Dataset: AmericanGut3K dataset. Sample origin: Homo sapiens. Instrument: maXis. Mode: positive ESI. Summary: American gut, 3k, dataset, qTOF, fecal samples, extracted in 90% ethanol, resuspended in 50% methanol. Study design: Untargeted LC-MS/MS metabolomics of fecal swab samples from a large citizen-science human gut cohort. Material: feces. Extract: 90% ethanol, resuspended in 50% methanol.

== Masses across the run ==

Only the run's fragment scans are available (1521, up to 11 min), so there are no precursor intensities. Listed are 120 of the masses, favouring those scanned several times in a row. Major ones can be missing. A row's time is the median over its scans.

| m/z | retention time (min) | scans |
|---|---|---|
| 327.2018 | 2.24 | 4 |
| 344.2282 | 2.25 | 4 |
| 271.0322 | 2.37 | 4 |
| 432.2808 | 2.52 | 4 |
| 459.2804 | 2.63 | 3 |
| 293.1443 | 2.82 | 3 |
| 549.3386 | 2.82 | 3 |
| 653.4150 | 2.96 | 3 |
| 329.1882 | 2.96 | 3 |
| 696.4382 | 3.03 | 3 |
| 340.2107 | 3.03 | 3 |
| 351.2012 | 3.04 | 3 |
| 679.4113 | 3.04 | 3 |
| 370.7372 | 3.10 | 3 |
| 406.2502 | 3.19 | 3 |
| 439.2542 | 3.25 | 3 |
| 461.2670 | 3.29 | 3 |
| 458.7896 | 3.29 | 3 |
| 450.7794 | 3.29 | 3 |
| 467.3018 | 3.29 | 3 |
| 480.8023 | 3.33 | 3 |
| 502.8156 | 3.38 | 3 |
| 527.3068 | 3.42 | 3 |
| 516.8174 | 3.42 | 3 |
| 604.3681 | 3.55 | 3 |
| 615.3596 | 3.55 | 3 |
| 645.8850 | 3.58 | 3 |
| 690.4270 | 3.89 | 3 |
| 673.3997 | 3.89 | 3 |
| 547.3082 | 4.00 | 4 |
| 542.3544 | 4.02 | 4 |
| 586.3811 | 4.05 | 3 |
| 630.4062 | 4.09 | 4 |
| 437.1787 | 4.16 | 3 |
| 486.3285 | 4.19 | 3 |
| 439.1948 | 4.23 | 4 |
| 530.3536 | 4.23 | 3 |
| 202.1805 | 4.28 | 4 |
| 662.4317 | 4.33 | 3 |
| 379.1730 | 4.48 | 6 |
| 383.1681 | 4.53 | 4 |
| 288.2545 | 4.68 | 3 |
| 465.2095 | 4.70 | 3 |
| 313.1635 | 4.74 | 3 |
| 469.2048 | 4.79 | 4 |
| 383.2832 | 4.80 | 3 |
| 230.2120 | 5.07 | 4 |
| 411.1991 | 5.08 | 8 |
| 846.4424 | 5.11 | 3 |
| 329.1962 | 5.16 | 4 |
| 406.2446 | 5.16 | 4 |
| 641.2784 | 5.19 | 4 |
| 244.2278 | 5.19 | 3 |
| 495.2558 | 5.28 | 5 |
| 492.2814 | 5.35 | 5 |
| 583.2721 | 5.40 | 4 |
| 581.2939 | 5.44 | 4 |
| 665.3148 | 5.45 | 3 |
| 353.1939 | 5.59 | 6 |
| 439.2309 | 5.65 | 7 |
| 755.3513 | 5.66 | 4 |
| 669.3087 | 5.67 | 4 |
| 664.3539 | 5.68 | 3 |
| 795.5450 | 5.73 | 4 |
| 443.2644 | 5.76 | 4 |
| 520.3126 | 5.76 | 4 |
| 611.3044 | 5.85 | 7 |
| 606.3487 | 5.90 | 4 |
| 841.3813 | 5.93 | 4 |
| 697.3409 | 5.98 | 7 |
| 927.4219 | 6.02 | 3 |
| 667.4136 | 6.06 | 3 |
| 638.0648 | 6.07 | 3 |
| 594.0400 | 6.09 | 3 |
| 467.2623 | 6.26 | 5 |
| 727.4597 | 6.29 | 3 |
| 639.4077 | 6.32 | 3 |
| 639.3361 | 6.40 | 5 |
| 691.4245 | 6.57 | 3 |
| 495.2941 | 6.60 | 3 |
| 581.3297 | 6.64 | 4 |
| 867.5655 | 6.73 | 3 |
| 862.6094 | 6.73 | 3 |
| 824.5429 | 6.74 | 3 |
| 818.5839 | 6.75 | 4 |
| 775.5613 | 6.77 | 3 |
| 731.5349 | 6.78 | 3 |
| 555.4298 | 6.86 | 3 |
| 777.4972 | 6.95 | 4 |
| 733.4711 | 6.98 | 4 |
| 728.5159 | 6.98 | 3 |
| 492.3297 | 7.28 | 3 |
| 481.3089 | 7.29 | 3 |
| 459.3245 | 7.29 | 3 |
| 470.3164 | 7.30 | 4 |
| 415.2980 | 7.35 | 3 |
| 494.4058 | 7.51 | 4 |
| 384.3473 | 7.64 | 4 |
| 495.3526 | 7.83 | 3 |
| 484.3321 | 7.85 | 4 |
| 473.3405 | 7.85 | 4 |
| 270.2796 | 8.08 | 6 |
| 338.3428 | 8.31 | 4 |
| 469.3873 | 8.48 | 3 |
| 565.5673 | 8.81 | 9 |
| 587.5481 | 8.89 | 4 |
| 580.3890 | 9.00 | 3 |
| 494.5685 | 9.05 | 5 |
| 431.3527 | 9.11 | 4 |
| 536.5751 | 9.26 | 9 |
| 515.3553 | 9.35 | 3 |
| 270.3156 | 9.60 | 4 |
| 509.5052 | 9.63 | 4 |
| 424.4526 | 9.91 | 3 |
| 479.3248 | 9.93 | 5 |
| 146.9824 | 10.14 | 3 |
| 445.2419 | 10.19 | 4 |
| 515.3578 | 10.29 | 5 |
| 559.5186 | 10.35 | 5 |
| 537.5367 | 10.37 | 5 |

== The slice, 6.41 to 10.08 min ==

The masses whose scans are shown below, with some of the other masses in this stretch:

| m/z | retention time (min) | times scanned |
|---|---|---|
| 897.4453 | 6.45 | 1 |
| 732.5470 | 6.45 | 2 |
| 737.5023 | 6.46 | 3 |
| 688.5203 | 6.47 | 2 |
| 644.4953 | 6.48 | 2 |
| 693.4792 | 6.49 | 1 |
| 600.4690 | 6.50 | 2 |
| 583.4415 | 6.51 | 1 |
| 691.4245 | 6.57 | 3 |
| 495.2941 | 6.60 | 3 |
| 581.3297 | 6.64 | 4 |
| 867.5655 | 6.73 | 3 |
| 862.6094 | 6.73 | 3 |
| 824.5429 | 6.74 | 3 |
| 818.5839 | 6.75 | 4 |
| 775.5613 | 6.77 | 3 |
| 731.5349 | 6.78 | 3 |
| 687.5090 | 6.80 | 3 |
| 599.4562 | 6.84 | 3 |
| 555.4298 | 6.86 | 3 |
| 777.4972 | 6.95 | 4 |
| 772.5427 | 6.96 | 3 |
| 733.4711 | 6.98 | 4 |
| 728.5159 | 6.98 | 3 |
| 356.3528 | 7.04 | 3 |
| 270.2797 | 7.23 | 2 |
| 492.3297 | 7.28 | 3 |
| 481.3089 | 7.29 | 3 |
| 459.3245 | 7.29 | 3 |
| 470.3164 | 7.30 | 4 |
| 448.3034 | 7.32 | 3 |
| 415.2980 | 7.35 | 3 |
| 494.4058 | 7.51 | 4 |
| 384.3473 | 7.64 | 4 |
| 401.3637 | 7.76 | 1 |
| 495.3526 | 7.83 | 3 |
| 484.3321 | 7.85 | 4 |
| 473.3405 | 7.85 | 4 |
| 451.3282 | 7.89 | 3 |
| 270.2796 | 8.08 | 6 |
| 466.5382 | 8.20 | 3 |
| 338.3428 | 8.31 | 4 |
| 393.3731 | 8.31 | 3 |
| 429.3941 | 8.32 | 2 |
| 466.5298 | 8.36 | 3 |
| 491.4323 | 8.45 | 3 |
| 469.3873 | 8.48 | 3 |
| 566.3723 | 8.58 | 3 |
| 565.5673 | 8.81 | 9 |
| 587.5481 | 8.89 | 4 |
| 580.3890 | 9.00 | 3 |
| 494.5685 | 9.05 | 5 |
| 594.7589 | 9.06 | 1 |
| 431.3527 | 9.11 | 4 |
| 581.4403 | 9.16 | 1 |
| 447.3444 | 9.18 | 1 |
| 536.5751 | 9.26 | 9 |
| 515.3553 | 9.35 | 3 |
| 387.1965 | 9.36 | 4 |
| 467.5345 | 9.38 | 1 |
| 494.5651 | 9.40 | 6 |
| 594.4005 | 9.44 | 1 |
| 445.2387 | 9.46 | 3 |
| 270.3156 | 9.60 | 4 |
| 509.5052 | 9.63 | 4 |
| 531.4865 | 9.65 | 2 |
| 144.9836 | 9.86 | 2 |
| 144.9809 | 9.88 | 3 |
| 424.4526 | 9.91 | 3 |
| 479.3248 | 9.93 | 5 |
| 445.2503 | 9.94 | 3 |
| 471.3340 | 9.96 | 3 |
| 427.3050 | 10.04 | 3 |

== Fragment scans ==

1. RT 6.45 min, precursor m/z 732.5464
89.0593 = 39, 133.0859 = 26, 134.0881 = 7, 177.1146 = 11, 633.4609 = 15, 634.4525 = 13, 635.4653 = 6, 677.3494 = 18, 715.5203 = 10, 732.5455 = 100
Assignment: Ion formula probably C36H78NO13+.

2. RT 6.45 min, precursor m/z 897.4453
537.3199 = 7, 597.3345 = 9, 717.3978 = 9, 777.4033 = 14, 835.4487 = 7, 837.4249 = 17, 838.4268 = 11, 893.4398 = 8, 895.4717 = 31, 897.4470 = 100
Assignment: Ion formula probably C43H70NaO18+. This scan alone may not settle the call. Estimated probability 0.70.
Peak formulas, by exact mass: 835.4487 = C42H68NaO15+; 838.4268 = C41H67NaO16+•; 897.4470 = C43H70NaO18+ (precursor)

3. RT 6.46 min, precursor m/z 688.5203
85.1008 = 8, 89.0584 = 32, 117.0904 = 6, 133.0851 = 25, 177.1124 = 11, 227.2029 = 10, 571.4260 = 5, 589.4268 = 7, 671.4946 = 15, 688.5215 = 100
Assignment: Likely formula C34H70O12 ([M+NH4]+, ion C34H74NO12+).

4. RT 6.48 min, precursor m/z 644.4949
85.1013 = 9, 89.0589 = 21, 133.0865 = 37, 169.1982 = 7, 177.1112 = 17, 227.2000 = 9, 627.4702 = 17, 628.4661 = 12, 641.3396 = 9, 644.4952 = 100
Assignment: Tentatively CCCCCCCCCCCCOCCOCCOCCOCCOCCOCCOCCOCCOCCOCCO or a related isomer (C32H66O11, [M+NH4]+). Estimated probability 0.70. Likely class: Organooxygen compounds.
Peak formulas, by exact mass: 85.1013 = C6H13+; 89.0589 = C4H9O2+; 177.1112 = C8H17O4+; 227.2000 = C14H27O2+; 627.4702 = C32H67O11+; 644.4952 = C32H70NO11+ (precursor)

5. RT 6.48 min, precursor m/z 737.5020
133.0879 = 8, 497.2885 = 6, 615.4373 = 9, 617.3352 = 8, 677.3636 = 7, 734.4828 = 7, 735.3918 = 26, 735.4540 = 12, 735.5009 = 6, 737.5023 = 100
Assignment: Ion formula probably C36H74NaO13+. This ion alone may not settle the call.

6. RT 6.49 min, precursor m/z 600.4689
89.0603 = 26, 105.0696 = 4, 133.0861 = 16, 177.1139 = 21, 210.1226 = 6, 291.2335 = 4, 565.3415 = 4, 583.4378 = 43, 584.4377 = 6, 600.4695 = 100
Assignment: Composition C30H66NO10+; not identified further. Estimated probability 1.00.
Peak formulas, by exact mass: 89.0603 = C4H9O2+; 105.0696 = C8H9+; 177.1139 = C11H15NO+•; 583.4378 = C30H63O10+; 584.4377 = C29H62NO10+; 600.4695 = C30H66NO10+ (precursor)

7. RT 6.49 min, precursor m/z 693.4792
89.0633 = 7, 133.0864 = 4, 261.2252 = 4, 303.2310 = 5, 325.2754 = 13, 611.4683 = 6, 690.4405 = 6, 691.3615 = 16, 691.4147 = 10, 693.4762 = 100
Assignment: Comes out with scan 3, and the two masses fit one molecule, C34H70O12, as [M+NH4]+ there and [M+Na]+ here. Without that clue: Ion formula probably C36H69O12+. This scan alone may not settle the call.

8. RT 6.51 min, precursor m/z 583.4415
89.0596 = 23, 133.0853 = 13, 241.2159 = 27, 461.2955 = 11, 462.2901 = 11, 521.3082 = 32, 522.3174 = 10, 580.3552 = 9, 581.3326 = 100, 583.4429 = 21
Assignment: Composition C30H63O10+; not identified further. Much of the strong signal is not assigned to this ion.

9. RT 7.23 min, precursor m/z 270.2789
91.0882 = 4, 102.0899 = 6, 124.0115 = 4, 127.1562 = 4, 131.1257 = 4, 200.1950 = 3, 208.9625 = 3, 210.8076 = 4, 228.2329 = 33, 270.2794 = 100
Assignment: Composition C17H36NO+; not identified further. Estimated probability 0.90.
Peak formulas, by exact mass: 228.2329 = C14H30NO+; 270.2794 = C17H36NO+ (precursor)
Candidates for C17H35NO [M+H]+, with the chance of each: Capsi-amide, CC(=O)NCCCCCCCCCCCCC(C)C 0.16; N-(propan-2-yl)tetradecanamide, CCCCCCCCCCCCCC(=O)NC(C)C 0.15; 12-methyl-N-propan-2-yltridecanamide, CC(C)CCCCCCCCCCC(=O)NC(C)C 0.06; none of these 0.63

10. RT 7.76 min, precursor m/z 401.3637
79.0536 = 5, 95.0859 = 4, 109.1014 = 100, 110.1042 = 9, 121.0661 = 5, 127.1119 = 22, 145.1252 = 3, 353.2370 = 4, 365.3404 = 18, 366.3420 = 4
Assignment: Likely formula C24H48O4 ([M+H]+, ion C24H49O4+). Estimated probability 0.95. Likely class: Fatty Acyls.
Peak formulas, by exact mass: 79.0536 = C6H7+; 109.1014 = C8H13+; 127.1119 = C8H15O+; 365.3404 = C24H45O2+

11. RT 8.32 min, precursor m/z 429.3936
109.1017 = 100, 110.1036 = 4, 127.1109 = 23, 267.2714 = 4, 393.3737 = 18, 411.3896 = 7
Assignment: Likely formula C26H52O4 ([M+H]+, ion C26H53O4+). Estimated probability 0.98. Likely class: Fatty Acyls.
Peak formulas, by exact mass: 109.1017 = C8H13+; 127.1109 = C8H15O+; 393.3737 = C26H49O2+

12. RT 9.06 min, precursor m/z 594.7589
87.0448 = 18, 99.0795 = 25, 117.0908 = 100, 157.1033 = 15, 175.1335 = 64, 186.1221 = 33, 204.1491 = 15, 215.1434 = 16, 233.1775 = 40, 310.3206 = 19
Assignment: Low-mass fragments fit 87.0448 C4H7O2+. No formula scored well. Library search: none.

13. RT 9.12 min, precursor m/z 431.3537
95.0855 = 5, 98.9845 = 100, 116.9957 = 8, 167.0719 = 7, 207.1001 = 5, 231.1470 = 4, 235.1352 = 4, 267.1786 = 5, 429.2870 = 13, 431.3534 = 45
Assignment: Ion formula probably C28H47O3+. This scan alone may not settle the call. Much of the strong signal is not assigned to this ion.

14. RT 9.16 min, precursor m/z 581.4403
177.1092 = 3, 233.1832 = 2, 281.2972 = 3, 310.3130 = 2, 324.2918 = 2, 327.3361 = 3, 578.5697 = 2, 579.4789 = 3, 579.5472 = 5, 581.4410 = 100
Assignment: Ion formula probably C32H62NaO7+. This scan alone may not settle the call.

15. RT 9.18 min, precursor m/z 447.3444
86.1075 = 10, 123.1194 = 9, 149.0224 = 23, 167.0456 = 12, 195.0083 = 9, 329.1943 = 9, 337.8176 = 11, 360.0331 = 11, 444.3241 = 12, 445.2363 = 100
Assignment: Ion formula probably C28H47O4+. This scan alone may not settle the call. Much of the strong signal is not assigned to this ion.

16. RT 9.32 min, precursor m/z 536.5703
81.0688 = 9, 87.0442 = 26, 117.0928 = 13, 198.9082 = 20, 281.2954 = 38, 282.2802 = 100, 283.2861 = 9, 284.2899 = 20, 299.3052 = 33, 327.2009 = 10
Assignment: Low-mass fragments fit 87.0442 C4H7O2+. No formula scored well. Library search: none.

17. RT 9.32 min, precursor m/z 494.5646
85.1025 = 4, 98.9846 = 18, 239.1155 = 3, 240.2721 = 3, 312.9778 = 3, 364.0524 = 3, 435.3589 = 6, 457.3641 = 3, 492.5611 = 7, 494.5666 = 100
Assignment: Ion formula probably C34H72N+.

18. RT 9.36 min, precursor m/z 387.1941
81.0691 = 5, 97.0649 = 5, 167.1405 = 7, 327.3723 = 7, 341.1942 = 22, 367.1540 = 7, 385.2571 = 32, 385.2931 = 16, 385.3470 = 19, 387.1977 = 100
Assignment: Low-mass fragments fit 97.0649 C6H9O+, 81.0691 C6H9+. No formula scored well. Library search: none.

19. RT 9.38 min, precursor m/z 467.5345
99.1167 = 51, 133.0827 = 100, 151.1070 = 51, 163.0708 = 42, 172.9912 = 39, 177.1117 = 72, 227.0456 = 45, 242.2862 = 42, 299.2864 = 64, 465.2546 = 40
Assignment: Low-mass fragments fit 151.1070 C5H15N2O3+, 99.1167 C7H15+. No formula scored well. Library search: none.

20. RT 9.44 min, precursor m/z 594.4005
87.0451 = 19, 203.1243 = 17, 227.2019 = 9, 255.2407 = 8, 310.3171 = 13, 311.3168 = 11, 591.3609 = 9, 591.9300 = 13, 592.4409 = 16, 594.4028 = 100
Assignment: Ion formula probably C33H56NO8+.

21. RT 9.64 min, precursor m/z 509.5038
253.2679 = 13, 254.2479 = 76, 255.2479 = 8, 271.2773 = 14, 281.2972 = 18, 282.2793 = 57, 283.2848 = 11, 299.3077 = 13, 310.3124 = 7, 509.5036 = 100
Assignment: Ion formula probably C32H65N2O2+. This scan alone may not settle the call. Estimated probability 0.78.
Peak formulas, by exact mass: 254.2479 = C16H32NO+; 282.2793 = C18H36NO+; 509.5036 = C32H65N2O2+ (precursor)
Candidates for C32H64N2O2 [M+H]+, with the chance of each: N-[2-(tetradecanoylamino)ethyl]hexadecanamide, CCCCCCCCCCCCCCCC(=O)NCCNC(=O)CCCCCCCCCCCCC 0.09; N-[4-(tetradecanoylamino)butyl]tetradecanamide, CCCCCCCCCCCCCC(=O)NCCCCNC(=O)CCCCCCCCCCCCC 0.03; none of these 0.88

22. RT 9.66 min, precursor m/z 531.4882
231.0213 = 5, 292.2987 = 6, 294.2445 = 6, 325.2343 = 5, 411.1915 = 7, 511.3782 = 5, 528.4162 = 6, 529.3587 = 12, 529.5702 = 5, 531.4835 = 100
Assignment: Ion formula probably C32H64N2NaO2+. This ion alone may not settle the call.

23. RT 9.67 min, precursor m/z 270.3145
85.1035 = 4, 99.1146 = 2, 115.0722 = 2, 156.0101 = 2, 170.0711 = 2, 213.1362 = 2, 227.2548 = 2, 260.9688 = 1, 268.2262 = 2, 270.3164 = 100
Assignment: Ion formula probably C18H40N+.

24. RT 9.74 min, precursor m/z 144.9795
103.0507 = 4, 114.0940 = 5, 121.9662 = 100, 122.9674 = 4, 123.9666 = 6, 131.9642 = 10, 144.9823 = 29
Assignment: Reads as inorganic or metal-containing ion. Estimated probability 0.80.

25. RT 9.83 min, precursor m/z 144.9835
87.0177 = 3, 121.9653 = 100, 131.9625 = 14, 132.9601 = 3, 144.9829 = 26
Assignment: Probably not a sample metabolite as such: chromium adduct ion, CrC2H7NO3+. Estimated probability 0.86.

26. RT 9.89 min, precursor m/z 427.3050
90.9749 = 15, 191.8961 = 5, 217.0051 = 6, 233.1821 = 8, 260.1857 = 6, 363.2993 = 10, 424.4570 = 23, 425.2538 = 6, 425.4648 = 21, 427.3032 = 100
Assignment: Ion formula probably C25H39N4O2+. This scan alone may not settle the call.

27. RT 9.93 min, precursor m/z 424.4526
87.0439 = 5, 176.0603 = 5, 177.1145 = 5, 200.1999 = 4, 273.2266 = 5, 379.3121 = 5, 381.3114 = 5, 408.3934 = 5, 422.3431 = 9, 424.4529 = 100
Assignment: Ion formula probably C28H58NO+. This scan alone may not settle the call.

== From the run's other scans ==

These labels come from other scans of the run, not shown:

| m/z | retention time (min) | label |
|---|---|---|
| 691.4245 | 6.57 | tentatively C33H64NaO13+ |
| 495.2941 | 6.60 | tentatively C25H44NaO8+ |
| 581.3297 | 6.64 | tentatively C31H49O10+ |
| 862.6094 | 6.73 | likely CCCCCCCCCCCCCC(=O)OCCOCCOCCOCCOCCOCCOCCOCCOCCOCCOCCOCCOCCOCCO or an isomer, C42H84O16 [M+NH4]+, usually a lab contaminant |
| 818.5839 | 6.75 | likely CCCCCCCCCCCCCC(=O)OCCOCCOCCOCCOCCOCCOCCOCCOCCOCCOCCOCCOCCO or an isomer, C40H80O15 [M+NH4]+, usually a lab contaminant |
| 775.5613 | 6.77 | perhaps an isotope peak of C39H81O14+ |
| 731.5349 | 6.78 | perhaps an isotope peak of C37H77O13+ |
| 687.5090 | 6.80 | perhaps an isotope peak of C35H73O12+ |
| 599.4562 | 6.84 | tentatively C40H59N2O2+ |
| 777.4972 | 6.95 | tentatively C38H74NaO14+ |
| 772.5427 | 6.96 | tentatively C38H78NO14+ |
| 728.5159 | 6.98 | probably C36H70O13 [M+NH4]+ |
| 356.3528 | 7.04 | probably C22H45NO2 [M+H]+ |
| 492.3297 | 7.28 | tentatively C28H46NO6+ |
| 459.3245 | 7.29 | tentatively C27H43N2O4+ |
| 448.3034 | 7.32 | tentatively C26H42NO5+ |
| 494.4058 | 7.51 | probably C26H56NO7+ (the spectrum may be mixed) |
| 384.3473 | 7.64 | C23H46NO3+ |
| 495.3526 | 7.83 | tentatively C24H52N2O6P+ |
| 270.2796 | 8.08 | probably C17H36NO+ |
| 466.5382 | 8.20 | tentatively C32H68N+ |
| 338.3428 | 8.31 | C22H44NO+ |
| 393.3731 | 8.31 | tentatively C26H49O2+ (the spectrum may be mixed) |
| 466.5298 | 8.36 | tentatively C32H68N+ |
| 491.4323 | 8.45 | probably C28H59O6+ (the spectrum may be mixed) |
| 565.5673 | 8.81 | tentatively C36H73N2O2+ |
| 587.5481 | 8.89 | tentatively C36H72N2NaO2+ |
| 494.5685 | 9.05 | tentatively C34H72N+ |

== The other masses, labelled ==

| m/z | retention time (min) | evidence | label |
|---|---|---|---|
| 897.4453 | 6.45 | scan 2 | tentatively C43H70NaO18+ |
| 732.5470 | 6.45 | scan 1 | tentatively C36H78NO13+, in a PEG-type series, so probably a contaminant |
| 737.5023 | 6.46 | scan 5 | tentatively C36H74NaO13+ |
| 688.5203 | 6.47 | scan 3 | probably C34H70O12 [M+NH4]+, in a PEG-type series, so probably a contaminant |
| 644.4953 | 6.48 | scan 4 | tentatively CCCCCCCCCCCCOCCOCCOCCOCCOCCOCCOCCOCCOCCOCCO or an isomer, C32H66O11 [M+NH4]+, usually a lab contaminant |
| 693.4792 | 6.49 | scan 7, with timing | tentatively C36H69O12+, though it may just be [M+Na]+ of the molecule that gives 688.5203 (C34H70O12) |
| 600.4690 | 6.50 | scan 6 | C30H66NO10+, in a PEG-type series, so probably a contaminant |
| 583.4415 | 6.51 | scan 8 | probably C30H63O10+ (the spectrum may be mixed) |
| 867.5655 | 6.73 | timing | probably [M+Na]+ of the molecule that gives 862.6094 (C42H84O16), usually a lab contaminant |
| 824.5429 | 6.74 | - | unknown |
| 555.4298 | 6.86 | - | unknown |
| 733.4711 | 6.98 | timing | probably [M+Na]+ of the molecule that gives 728.5159 (C36H70O13) |
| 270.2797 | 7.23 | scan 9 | C17H36NO+ |
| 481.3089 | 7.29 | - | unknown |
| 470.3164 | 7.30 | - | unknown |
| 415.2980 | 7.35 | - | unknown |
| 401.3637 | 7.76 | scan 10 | probably C24H48O4 [M+H]+ |
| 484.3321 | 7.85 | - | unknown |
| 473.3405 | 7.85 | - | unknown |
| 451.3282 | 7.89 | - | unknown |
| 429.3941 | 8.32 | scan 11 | probably C26H52O4 [M+H]+ |
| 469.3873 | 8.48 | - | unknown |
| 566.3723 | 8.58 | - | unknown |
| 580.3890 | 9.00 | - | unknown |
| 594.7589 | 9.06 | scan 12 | unknown |
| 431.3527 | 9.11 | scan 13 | tentatively C28H47O3+ (the spectrum may be mixed) |
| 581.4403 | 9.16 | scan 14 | tentatively C32H62NaO7+ |
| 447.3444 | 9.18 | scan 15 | tentatively C28H47O4+ (the spectrum may be mixed) |
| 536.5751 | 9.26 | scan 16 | unknown |
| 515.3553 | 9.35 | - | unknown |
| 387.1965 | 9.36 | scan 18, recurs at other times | unknown (perhaps background, or a peak's tail) |
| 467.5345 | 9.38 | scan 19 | unknown |
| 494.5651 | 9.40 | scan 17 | tentatively C34H72N+ |
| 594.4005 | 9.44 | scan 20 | tentatively C33H56NO8+ |
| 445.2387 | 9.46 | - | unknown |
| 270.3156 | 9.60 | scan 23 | tentatively C18H40N+ |
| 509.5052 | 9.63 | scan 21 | tentatively C32H65N2O2+ |
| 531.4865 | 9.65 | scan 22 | tentatively C32H64N2NaO2+ |
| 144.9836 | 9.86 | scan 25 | probably a chromium adduct ion |
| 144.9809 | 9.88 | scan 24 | probably an inorganic or metal-containing ion |
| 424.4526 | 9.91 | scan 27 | tentatively C28H58NO+ |
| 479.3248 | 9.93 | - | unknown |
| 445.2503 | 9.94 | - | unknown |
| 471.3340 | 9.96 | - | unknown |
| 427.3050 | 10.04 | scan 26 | tentatively C25H39N4O2+ |

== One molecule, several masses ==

- At 6.73 min, 2 masses probably come from one molecule, likely CCCCCCCCCCCCCC(=O)OCCOCCOCCOCCOCCOCCOCCOCCOCCOCCOCCOCCOCCOCCO or an isomer (C42H84O16), usually a lab contaminant: 862.6094 [M+NH4]+ and 867.5655 [M+Na]+.
- At 6.98 min, 2 masses probably come from one molecule, C36H70O13: 728.5159 [M+NH4]+ and 733.4711 [M+Na]+.